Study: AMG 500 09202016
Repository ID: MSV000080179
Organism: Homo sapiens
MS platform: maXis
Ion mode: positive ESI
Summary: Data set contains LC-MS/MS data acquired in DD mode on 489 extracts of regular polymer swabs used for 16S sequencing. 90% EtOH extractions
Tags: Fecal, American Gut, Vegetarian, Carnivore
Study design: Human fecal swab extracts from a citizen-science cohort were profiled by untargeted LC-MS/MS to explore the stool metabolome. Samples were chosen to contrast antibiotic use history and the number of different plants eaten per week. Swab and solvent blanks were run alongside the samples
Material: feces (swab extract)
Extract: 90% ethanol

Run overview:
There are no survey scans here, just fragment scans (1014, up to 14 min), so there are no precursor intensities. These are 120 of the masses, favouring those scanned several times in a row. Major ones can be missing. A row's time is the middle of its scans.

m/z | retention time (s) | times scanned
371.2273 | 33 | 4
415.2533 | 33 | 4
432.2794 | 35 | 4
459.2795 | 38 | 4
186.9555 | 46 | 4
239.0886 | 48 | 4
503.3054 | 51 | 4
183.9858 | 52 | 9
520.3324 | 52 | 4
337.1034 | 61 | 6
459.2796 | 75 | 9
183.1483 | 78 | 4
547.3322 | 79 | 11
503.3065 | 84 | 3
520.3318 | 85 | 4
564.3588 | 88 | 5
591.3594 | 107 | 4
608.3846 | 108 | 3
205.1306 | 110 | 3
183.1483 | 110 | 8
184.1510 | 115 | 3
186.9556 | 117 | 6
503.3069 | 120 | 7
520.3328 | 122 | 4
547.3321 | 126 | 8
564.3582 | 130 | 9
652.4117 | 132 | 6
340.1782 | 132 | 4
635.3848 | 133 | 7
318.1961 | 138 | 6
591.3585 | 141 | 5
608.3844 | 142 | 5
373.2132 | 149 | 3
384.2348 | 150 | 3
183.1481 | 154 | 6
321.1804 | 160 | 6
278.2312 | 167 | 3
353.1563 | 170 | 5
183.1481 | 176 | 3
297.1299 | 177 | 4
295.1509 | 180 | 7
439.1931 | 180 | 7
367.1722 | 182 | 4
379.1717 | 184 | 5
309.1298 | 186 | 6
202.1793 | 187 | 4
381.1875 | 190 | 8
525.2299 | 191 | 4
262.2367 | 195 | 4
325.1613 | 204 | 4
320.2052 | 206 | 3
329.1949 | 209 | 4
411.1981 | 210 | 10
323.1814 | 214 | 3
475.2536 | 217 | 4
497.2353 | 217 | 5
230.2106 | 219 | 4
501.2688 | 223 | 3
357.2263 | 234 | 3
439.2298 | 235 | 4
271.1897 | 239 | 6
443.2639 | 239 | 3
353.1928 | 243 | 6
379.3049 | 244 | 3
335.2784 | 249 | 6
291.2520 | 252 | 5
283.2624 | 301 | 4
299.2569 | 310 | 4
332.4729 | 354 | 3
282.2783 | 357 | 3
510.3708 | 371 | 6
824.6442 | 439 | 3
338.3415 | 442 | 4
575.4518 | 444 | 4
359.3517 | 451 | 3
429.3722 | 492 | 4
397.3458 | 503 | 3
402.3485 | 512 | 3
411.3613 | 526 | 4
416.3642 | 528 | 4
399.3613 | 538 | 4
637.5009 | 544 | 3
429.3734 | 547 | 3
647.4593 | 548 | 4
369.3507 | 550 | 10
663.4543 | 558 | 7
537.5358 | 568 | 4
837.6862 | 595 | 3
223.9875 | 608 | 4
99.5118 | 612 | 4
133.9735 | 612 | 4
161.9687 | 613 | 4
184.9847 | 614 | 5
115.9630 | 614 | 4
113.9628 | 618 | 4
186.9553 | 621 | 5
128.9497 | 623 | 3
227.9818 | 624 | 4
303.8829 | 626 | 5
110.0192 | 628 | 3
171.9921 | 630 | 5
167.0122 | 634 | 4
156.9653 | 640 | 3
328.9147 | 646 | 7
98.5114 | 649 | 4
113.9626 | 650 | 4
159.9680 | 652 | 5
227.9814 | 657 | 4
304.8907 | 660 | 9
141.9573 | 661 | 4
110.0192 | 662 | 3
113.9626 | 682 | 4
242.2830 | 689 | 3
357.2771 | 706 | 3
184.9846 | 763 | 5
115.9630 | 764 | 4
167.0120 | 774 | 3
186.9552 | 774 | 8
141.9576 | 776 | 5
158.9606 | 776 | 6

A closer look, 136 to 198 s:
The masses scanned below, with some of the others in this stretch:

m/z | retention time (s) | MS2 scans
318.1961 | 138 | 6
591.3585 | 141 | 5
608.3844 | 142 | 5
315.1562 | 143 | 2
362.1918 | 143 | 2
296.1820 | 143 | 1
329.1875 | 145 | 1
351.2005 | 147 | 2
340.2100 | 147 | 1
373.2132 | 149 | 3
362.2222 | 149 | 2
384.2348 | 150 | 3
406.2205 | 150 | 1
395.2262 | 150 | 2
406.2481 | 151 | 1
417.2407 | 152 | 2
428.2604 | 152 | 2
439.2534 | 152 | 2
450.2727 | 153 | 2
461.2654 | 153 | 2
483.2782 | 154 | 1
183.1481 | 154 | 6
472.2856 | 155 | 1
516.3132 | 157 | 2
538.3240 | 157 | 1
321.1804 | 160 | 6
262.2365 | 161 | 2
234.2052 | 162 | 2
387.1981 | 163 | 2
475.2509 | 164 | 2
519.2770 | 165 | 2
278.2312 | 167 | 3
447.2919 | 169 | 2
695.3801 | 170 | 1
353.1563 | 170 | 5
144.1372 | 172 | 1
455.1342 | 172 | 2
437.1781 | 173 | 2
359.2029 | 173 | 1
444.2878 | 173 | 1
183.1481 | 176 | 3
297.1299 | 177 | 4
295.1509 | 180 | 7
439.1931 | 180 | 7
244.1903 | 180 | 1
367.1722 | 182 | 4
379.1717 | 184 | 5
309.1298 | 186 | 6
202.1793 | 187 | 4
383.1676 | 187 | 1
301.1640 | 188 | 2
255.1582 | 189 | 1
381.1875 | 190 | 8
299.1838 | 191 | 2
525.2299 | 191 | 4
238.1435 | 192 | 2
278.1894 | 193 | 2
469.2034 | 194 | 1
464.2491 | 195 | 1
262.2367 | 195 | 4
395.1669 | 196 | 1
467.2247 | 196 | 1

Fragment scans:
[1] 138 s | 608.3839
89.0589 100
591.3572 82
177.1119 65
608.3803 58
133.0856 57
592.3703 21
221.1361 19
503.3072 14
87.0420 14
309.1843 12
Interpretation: [M+NH4]+ of C26H54O14, probably HO-PEG13-OH, OCCOCCOCCOCCOCCOCCOCCOCCOCCOCCOCCOCCOCCO. Estimated probability 0.82. Likely class: Organooxygen compounds.
Peak formulas, by exact mass: 608.3803 = precursor | 591.3572 = C26H55O14+ (NH3 lost) | 503.3072 = C25H45NO9+• | 309.1843 = C21H25O2+ | 221.1361 = C10H21O5+ | 177.1119 = C8H17O4+ | 133.0856 = C6H13O3+ | 89.0589 = C4H9O2+
Chance of each structure for C26H54O14 [M+NH4]+: 82% HO-PEG13-OH, OCCOCCOCCOCCOCCOCCOCCOCCOCCOCCOCCOCCOCCO | 18% none of these

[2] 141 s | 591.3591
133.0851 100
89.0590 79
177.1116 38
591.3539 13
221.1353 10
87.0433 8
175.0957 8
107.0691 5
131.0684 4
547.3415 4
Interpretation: Appears at about the same time as scan 1, and the two masses fit one molecule, C26H54O14, as [M+NH4]+ there and [M+H]+ here. Tentative: HO-PEG13-OH (C26H54O14, [M+H]+), OCCOCCOCCOCCOCCOCCOCCOCCOCCOCCOCCOCCOCCO, or a close isomer.
Peak formulas, by exact mass: 591.3539 = precursor | 221.1353 = C10H21O5+ | 177.1116 = C8H17O4+ | 175.0957 = C8H15O4+ | 133.0851 = C6H13O3+ | 131.0684 = C6H11O3+ | 89.0590 = C4H9O2+ | 87.0433 = C4H7O2+

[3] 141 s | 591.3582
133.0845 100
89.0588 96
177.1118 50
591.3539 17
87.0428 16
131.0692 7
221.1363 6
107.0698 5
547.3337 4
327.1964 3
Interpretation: Elutes with scan 1, and together they fit one molecule, C26H54O14, as [M+NH4]+ there and [M+H]+ here. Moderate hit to HO-PEG13-OH, OCCOCCOCCOCCOCCOCCOCCOCCOCCOCCOCCOCCOCCO; C26H54O14 as [M+H]+. The formula is firmer than the structure.
Peak formulas, by exact mass: 591.3539 = precursor | 221.1363 = C10H21O5+ | 177.1118 = C8H17O4+ | 133.0845 = C6H13O3+ | 131.0692 = C6H11O3+ | 89.0588 = C4H9O2+ | 87.0428 = C4H7O2+

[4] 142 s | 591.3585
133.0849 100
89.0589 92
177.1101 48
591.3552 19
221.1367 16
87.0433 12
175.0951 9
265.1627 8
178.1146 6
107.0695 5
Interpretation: Appears at about the same time as scan 1, and the two masses fit one molecule, C26H54O14, as [M+NH4]+ there and [M+H]+ here. Level 3: C26H54O14 | [M+H]+ | HO-PEG13-OH or isomer | OCCOCCOCCOCCOCCOCCOCCOCCOCCOCCOCCOCCOCCO.
Peak formulas, by exact mass: 591.3552 = precursor | 265.1627 = C12H25O6+ | 221.1367 = C10H21O5+ | 177.1101 = C8H17O4+ | 175.0951 = C8H15O4+ | 133.0849 = C6H13O3+ | 89.0589 = C4H9O2+ | 87.0433 = C4H7O2+

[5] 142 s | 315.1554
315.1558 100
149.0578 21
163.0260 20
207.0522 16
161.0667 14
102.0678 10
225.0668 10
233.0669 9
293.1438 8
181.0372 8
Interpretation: Not annotated.

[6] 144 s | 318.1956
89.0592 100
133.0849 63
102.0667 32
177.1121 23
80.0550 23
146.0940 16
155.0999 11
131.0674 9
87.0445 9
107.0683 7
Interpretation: Small ions: 89.0592 C4H9O2+, 87.0445 C4H7O2+. Commonly read as 89.0592 (polyethylene glycol unit), though other structures fit.

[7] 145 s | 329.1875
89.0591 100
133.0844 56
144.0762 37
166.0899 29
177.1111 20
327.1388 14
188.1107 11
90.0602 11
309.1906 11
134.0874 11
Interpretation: Candidate ion formulas, none certain: C17H30O4P+, score 0.13. Small ions: 89.0591 C4H9O2+. Commonly read as 89.0591 (polyethylene glycol unit), though other structures fit.

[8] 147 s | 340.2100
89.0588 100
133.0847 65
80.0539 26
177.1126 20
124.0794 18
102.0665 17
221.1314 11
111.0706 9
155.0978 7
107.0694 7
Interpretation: Ion formula probably C18H30NO5+. A better scan would help confirm this. Estimated probability 0.55.
Peak formulas, by exact mass: 221.1314 = C17H17+ | 107.0694 = C4H11O3+

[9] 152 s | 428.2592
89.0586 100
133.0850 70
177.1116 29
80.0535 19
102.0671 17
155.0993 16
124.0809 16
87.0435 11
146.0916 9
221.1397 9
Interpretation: Small ions: 89.0586 C4H9O2+, 87.0435 C4H7O2+. Commonly read as 89.0586 (polyethylene glycol unit), though other structures fit.

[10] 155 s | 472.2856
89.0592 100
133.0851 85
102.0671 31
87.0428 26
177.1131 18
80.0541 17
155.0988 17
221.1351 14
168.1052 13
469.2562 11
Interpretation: Small ions: 89.0592 C4H9O2+, 87.0428 C4H7O2+. Commonly read as 89.0592 (polyethylene glycol unit), though other structures fit.

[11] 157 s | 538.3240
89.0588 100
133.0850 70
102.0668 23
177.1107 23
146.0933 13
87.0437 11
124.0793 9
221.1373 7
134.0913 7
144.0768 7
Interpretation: Small ions: 89.0588 C4H9O2+, 87.0437 C4H7O2+. Commonly read as 89.0588 (polyethylene glycol unit), though other structures fit.

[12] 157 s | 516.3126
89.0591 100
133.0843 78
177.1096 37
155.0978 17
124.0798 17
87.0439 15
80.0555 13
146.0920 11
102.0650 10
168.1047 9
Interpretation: Small ions: 102.0650 C3H8N3O+, 89.0591 C4H9O2+, 87.0439 C4H7O2+. Commonly read as 89.0591 (polyethylene glycol unit), though other structures fit.

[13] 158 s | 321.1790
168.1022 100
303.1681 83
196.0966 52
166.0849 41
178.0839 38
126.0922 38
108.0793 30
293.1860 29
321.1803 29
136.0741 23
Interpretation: Likely formula C17H24N2O4 ([M+H]+, ion C17H25N2O4+). Estimated probability 0.94.
Peak formulas, by exact mass: 321.1803 = precursor | 303.1681 = C17H23N2O3+ (H2O lost) | 196.0966 = C10H14NO3+ (C7H11NO lost) | 178.0839 = C10H12NO2+ (C7H13NO2 lost) | 166.0849 = C9H12NO2+ (C8H13NO2 lost) | 136.0741 = C8H10NO+ (C9H15NO3 lost) | 108.0793 = C7H10N+

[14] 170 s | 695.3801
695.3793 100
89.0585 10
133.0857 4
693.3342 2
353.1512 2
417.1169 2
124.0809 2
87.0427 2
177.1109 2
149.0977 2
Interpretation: Ion formula probably C31H60NaO15+. This ion alone may not settle the call.

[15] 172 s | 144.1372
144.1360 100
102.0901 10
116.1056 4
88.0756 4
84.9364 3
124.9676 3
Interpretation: Likely formula C8H17NO ([M+H]+, ion C8H18NO+). A better scan would help confirm this. Estimated probability 0.75.
Peak formulas, by exact mass: 144.1360 = precursor | 116.1056 = C6H14NO+ (C2H4 lost) | 102.0901 = C5H12NO+ (C3H6 lost) | 88.0756 = C4H10NO+ (C4H8 lost)

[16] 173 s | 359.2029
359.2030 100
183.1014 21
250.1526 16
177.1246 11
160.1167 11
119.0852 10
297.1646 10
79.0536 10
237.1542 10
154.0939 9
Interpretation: Ion formula probably C22H31O2S+. A better scan would help confirm this.

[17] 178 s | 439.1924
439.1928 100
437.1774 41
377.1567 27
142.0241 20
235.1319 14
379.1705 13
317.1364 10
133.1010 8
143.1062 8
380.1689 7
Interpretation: Ion formula probably C20H32NaO9+. A better scan would help confirm this. Estimated probability 0.77.
Peak formulas, by exact mass: 439.1928 = precursor | 379.1705 = C18H28NaO7+ (C2H4O2 lost) | 317.1364 = C18H21O5+ | 235.1319 = C14H19O3+ | 143.1062 = C8H15O2+ | 142.0241 = C6H6O4+• | 133.1010 = C10H13+

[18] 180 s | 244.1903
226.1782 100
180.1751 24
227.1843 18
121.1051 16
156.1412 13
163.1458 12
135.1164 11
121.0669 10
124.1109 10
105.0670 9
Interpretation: Likely N-Undecanoylglycine, CCCCCCCCCCC(=O)NCC(=O)O or a close isomer (C13H25NO3, [M+H]+). Estimated probability 0.77.
Peak formulas, by exact mass: 226.1782 = C13H24NO2+ (H2O lost) | 163.1458 = C12H19+ | 135.1164 = C10H15+ | 124.1109 = C8H14N+ (C5H12O3 lost)

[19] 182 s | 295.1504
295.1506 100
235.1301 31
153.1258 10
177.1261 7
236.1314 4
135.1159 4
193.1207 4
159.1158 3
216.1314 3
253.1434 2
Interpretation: Ion formula probably C14H24NaO5+. Estimated probability 0.57.
Peak formulas, by exact mass: 295.1506 = precursor | 193.1207 = C12H17O2+ | 177.1261 = C12H17O+ | 159.1158 = C12H15+ | 153.1258 = C10H17O+ (C4H7NaO4 lost) | 135.1159 = C10H15+ (C4H9NaO5 lost)

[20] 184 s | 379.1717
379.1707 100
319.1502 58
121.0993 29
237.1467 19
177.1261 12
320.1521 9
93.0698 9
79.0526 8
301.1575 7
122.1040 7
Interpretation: Likely formula C18H28O7 ([M+Na]+, ion C18H28NaO7+). Estimated probability 0.96. Likely class: Carboxylic acids and derivatives.
Peak formulas, by exact mass: 379.1707 = precursor | 319.1502 = C16H24NaO5+ (C2H4O2 lost) | 237.1467 = C14H21O3+ (C4H7NaO4 lost) | 177.1261 = C12H17O+ | 121.0993 = C9H13+ | 93.0698 = C7H9+ | 79.0526 = C6H7+

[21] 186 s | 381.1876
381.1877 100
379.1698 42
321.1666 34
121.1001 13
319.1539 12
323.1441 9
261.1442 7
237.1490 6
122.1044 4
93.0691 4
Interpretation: Likely formula C18H30O7 ([M+Na]+, ion C18H30NaO7+).

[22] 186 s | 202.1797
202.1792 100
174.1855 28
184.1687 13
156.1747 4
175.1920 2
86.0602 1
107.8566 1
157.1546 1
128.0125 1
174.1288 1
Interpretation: The ion is C11H24NO2+. A better scan would help confirm this.

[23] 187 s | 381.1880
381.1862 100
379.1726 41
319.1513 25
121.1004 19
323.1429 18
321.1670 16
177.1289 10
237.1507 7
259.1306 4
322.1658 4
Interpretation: Likely formula C18H30O7 ([M+Na]+, ion C18H30NaO7+).

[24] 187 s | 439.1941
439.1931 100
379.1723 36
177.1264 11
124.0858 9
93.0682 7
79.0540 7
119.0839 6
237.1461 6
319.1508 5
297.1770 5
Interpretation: Likely formula C20H32O9 ([M+Na]+, ion C20H32NaO9+). A better scan would help confirm this. Estimated probability 0.89.
Peak formulas, by exact mass: 439.1931 = precursor | 237.1461 = C14H21O3+ | 177.1264 = C12H17O+ | 119.0839 = C9H11+ | 93.0682 = C7H9+ | 79.0540 = C6H7+

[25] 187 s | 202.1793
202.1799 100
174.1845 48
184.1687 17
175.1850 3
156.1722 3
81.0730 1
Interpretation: Likely formula C11H23NO2 ([M+H]+, ion C11H24NO2+). A better scan would help confirm this. Estimated probability 0.82.
Peak formulas, by exact mass: 202.1799 = precursor | 184.1687 = C11H22NO+ (H2O lost) | 174.1845 = C10H24NO+ (CO lost)

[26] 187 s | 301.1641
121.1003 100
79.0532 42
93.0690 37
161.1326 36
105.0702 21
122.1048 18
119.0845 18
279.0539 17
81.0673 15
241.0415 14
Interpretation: The ion is C15H25O6+. A better scan would help confirm this. Estimated probability 0.92.
Peak formulas, by exact mass: 121.1003 = C9H13+ (C6H12O6 lost) | 119.0845 = C9H11+ (C6H14O6 lost) | 93.0690 = C7H9+ | 79.0532 = C6H7+

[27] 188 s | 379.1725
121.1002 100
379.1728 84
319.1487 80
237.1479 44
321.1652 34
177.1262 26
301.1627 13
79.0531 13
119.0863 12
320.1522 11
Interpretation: Mass differences fit C2H4O2 to 319.1487. Small ions: 121.1002 C9H13+, 79.0531 C6H7+.

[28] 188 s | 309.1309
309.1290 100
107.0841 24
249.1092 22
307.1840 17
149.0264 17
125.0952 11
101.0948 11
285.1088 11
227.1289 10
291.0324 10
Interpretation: Ion formula probably C14H22NaO6+.

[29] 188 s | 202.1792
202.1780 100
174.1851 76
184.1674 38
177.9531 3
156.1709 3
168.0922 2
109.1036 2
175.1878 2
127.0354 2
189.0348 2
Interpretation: The ion is C11H24NO2+. A better scan would help confirm this.

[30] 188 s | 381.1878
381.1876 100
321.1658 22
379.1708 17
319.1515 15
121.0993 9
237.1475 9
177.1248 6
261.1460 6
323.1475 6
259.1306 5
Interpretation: Likely formula C18H30O7 ([M+Na]+, ion C18H30NaO7+). Estimated probability 0.97.
Peak formulas, by exact mass: 381.1876 = precursor | 321.1658 = C16H26NaO5+ (C2H4O2 lost) | 261.1460 = C16H21O3+ | 259.1306 = C16H19O3+ | 237.1475 = C14H21O3+ (C4H9NaO4 lost) | 177.1248 = C10H18NaO+ | 121.0993 = C9H13+
Chance of each structure for C18H30O7 [M+Na]+: 16% 2-[6-(2,4-diacetyloxybutyl)-3-methyloxan-2-yl]ethyl acetate, CC(=O)OCCC(CC1CCC(C)C(CCOC(C)=O)O1)OC(C)=O | 84% none of these

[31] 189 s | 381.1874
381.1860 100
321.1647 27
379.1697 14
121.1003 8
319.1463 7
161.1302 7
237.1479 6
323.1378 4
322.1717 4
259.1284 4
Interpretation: Likely formula C18H30O7 ([M+Na]+, ion C18H30NaO7+). Estimated probability 0.96.
Peak formulas, by exact mass: 381.1860 = precursor | 321.1647 = C16H26NaO5+ (C2H4O2 lost) | 259.1284 = C14H20NaO3+ (C4H10O4 lost) | 237.1479 = C14H21O3+ (C4H9NaO4 lost) | 161.1302 = C12H17+ | 121.1003 = C9H13+
Chance of each structure for C18H30O7 [M+Na]+: 16% 2-[6-(2,4-diacetyloxybutyl)-3-methyloxan-2-yl]ethyl acetate, CC(=O)OCCC(CC1CCC(C)C(CCOC(C)=O)O1)OC(C)=O | 84% none of these

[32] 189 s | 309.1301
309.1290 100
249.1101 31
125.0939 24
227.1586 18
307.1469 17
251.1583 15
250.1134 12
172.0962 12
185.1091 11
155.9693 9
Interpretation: Ion formula probably C14H22NaO6+.

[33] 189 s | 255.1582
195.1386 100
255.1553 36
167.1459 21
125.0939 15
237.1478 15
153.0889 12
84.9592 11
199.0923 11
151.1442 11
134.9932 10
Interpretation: Ion formula probably C14H23O4+. A better scan would help confirm this.

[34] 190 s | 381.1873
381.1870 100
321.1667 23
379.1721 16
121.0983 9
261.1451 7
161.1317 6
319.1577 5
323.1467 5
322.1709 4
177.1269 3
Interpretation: Likely formula C18H30O7 ([M+Na]+, ion C18H30NaO7+). A better scan would help confirm this. Estimated probability 0.92.
Peak formulas, by exact mass: 381.1870 = precursor | 177.1269 = C12H17O+ | 161.1317 = C12H17+
Chance of each structure for C18H30O7 [M+Na]+: 14% 2-[6-(2,4-diacetyloxybutyl)-3-methyloxan-2-yl]ethyl acetate, CC(=O)OCCC(CC1CCC(C)C(CCOC(C)=O)O1)OC(C)=O | 86% none of these

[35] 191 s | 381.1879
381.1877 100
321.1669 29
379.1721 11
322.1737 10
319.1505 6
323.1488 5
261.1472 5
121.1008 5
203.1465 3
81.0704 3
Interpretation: Likely formula C18H30O7 ([M+Na]+, ion C18H30NaO7+). Estimated probability 0.93.
Peak formulas, by exact mass: 381.1877 = precursor | 261.1472 = C16H21O3+ | 121.1008 = C9H13+
Chance of each structure for C18H30O7 [M+Na]+: 15% 2-[6-(2,4-diacetyloxybutyl)-3-methyloxan-2-yl]ethyl acetate, CC(=O)OCCC(CC1CCC(C)C(CCOC(C)=O)O1)OC(C)=O | 85% none of these

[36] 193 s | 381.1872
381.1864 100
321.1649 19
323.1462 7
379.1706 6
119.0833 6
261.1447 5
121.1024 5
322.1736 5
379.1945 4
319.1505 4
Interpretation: The ion is C18H30NaO7+. A better scan would help confirm this.

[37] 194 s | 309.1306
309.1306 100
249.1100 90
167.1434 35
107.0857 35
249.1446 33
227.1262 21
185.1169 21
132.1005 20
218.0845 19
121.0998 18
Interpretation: Ion formula probably C14H22NaO6+. Estimated probability 0.72.
Peak formulas, by exact mass: 309.1306 = precursor | 249.1100 = C14H17O4+ | 227.1262 = C12H19O4+ (C2H3NaO2 lost) | 185.1169 = C10H17O3+ (C4H5NaO3 lost) | 121.0998 = C9H13+ (C5H9NaO6 lost) | 107.0857 = C8H11+

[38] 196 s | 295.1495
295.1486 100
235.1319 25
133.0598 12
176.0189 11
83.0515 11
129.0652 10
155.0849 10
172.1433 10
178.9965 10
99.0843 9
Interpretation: Ion formula probably C14H24NaO5+. A better scan would help confirm this.

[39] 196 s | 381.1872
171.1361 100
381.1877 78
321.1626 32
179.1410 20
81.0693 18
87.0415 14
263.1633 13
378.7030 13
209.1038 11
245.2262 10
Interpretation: Likely formula C18H30O7 ([M+Na]+, ion C18H30NaO7+). A better scan would help confirm this. Estimated probability 0.89.
Peak formulas, by exact mass: 381.1877 = precursor | 321.1626 = C16H26NaO5+ (C2H4O2 lost) | 263.1633 = C16H23O3+ | 179.1410 = C12H19O+ | 171.1361 = C10H19O2+ | 81.0693 = C6H9+

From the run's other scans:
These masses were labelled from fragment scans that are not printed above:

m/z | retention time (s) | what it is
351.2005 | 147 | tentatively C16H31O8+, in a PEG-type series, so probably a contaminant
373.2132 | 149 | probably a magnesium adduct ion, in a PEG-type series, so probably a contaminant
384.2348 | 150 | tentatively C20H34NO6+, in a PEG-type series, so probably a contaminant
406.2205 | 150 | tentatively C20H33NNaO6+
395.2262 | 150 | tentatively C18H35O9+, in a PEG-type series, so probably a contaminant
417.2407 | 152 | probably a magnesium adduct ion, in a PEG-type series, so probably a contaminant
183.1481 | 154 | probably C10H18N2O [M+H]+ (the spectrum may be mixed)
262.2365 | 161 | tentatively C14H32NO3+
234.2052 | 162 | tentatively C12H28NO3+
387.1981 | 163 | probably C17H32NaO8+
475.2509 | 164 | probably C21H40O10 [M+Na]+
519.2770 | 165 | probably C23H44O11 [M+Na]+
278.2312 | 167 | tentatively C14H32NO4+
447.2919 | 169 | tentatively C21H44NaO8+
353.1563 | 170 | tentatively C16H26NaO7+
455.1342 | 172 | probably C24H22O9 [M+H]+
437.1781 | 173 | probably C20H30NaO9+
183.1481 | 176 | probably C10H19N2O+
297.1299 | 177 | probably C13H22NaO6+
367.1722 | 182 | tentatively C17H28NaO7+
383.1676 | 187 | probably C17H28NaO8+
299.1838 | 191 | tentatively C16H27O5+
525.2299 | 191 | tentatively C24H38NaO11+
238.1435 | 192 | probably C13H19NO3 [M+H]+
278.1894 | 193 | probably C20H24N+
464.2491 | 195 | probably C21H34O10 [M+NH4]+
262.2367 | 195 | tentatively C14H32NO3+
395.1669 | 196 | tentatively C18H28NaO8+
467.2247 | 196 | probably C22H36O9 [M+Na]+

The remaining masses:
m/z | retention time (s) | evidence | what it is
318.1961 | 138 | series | probably a PEG-type polymer or detergent, in a series 44.026 Da apart in neutral mass
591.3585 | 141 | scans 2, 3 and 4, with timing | probably [M+H]+ of the molecule that gives 608.3844 (likely HO-PEG13-OH), usually a lab contaminant
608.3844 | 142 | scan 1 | likely HO-PEG13-OH, C26H54O14 [M+NH4]+, usually a lab contaminant
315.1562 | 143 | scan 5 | no label
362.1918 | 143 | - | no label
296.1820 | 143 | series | probably a PEG-type polymer or detergent, in a series 44.026 Da apart in neutral mass
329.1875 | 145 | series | probably a PEG-type polymer or detergent, in a series 44.026 Da apart in neutral mass
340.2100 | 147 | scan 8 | tentatively C18H30NO5+, in a PEG-type series, so probably a contaminant
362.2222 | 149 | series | probably a PEG-type polymer or detergent, in a series 44.026 Da apart in neutral mass
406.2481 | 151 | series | probably a PEG-type polymer or detergent, in a series 44.026 Da apart in neutral mass
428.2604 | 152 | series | probably a PEG-type polymer or detergent, in a series 44.026 Da apart in neutral mass
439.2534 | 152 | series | probably a PEG-type polymer or detergent, in a series 44.026 Da apart in neutral mass
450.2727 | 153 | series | probably a PEG-type polymer or detergent, in a series 44.026 Da apart in neutral mass
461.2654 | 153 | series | probably a PEG-type polymer or detergent, in a series 44.026 Da apart in neutral mass
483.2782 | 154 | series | probably a PEG-type polymer or detergent, in a series 44.026 Da apart in neutral mass
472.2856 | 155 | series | probably a PEG-type polymer or detergent, in a series 44.026 Da apart in neutral mass
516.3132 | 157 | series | probably a PEG-type polymer or detergent, in a series 44.026 Da apart in neutral mass
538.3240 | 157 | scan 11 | no label
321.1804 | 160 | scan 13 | probably C17H24N2O4 [M+H]+
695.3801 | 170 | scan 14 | tentatively C31H60NaO15+
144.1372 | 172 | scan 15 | probably C8H17NO [M+H]+
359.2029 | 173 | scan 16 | tentatively C22H31O2S+
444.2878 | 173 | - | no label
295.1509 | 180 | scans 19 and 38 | tentatively C14H24NaO5+
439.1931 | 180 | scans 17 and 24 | probably C20H32O9 [M+Na]+
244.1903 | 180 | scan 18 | likely N-Undecanoylglycine or an isomer, C13H25NO3 [M+H]+
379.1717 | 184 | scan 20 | probably C18H28O7 [M+Na]+
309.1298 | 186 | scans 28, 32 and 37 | tentatively C14H22NaO6+
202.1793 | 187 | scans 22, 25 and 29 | probably C11H23NO2 [M+H]+
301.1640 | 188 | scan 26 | probably C15H25O6+
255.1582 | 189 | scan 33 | tentatively C14H23O4+
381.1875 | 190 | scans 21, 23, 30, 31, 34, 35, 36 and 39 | probably C18H30O7 [M+Na]+
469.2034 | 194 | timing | probably [M+Na]+ of the molecule that gives 464.2491 (C21H34O10)

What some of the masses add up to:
- At 142 s, 2 masses probably come from one molecule, likely HO-PEG13-OH (C26H54O14), usually a lab contaminant: 608.3844 [M+NH4]+ and 591.3585 [M+H]+.
- At 195 s, 2 masses probably come from one molecule, C21H34O10: 464.2491 [M+NH4]+ and 469.2034 [M+Na]+.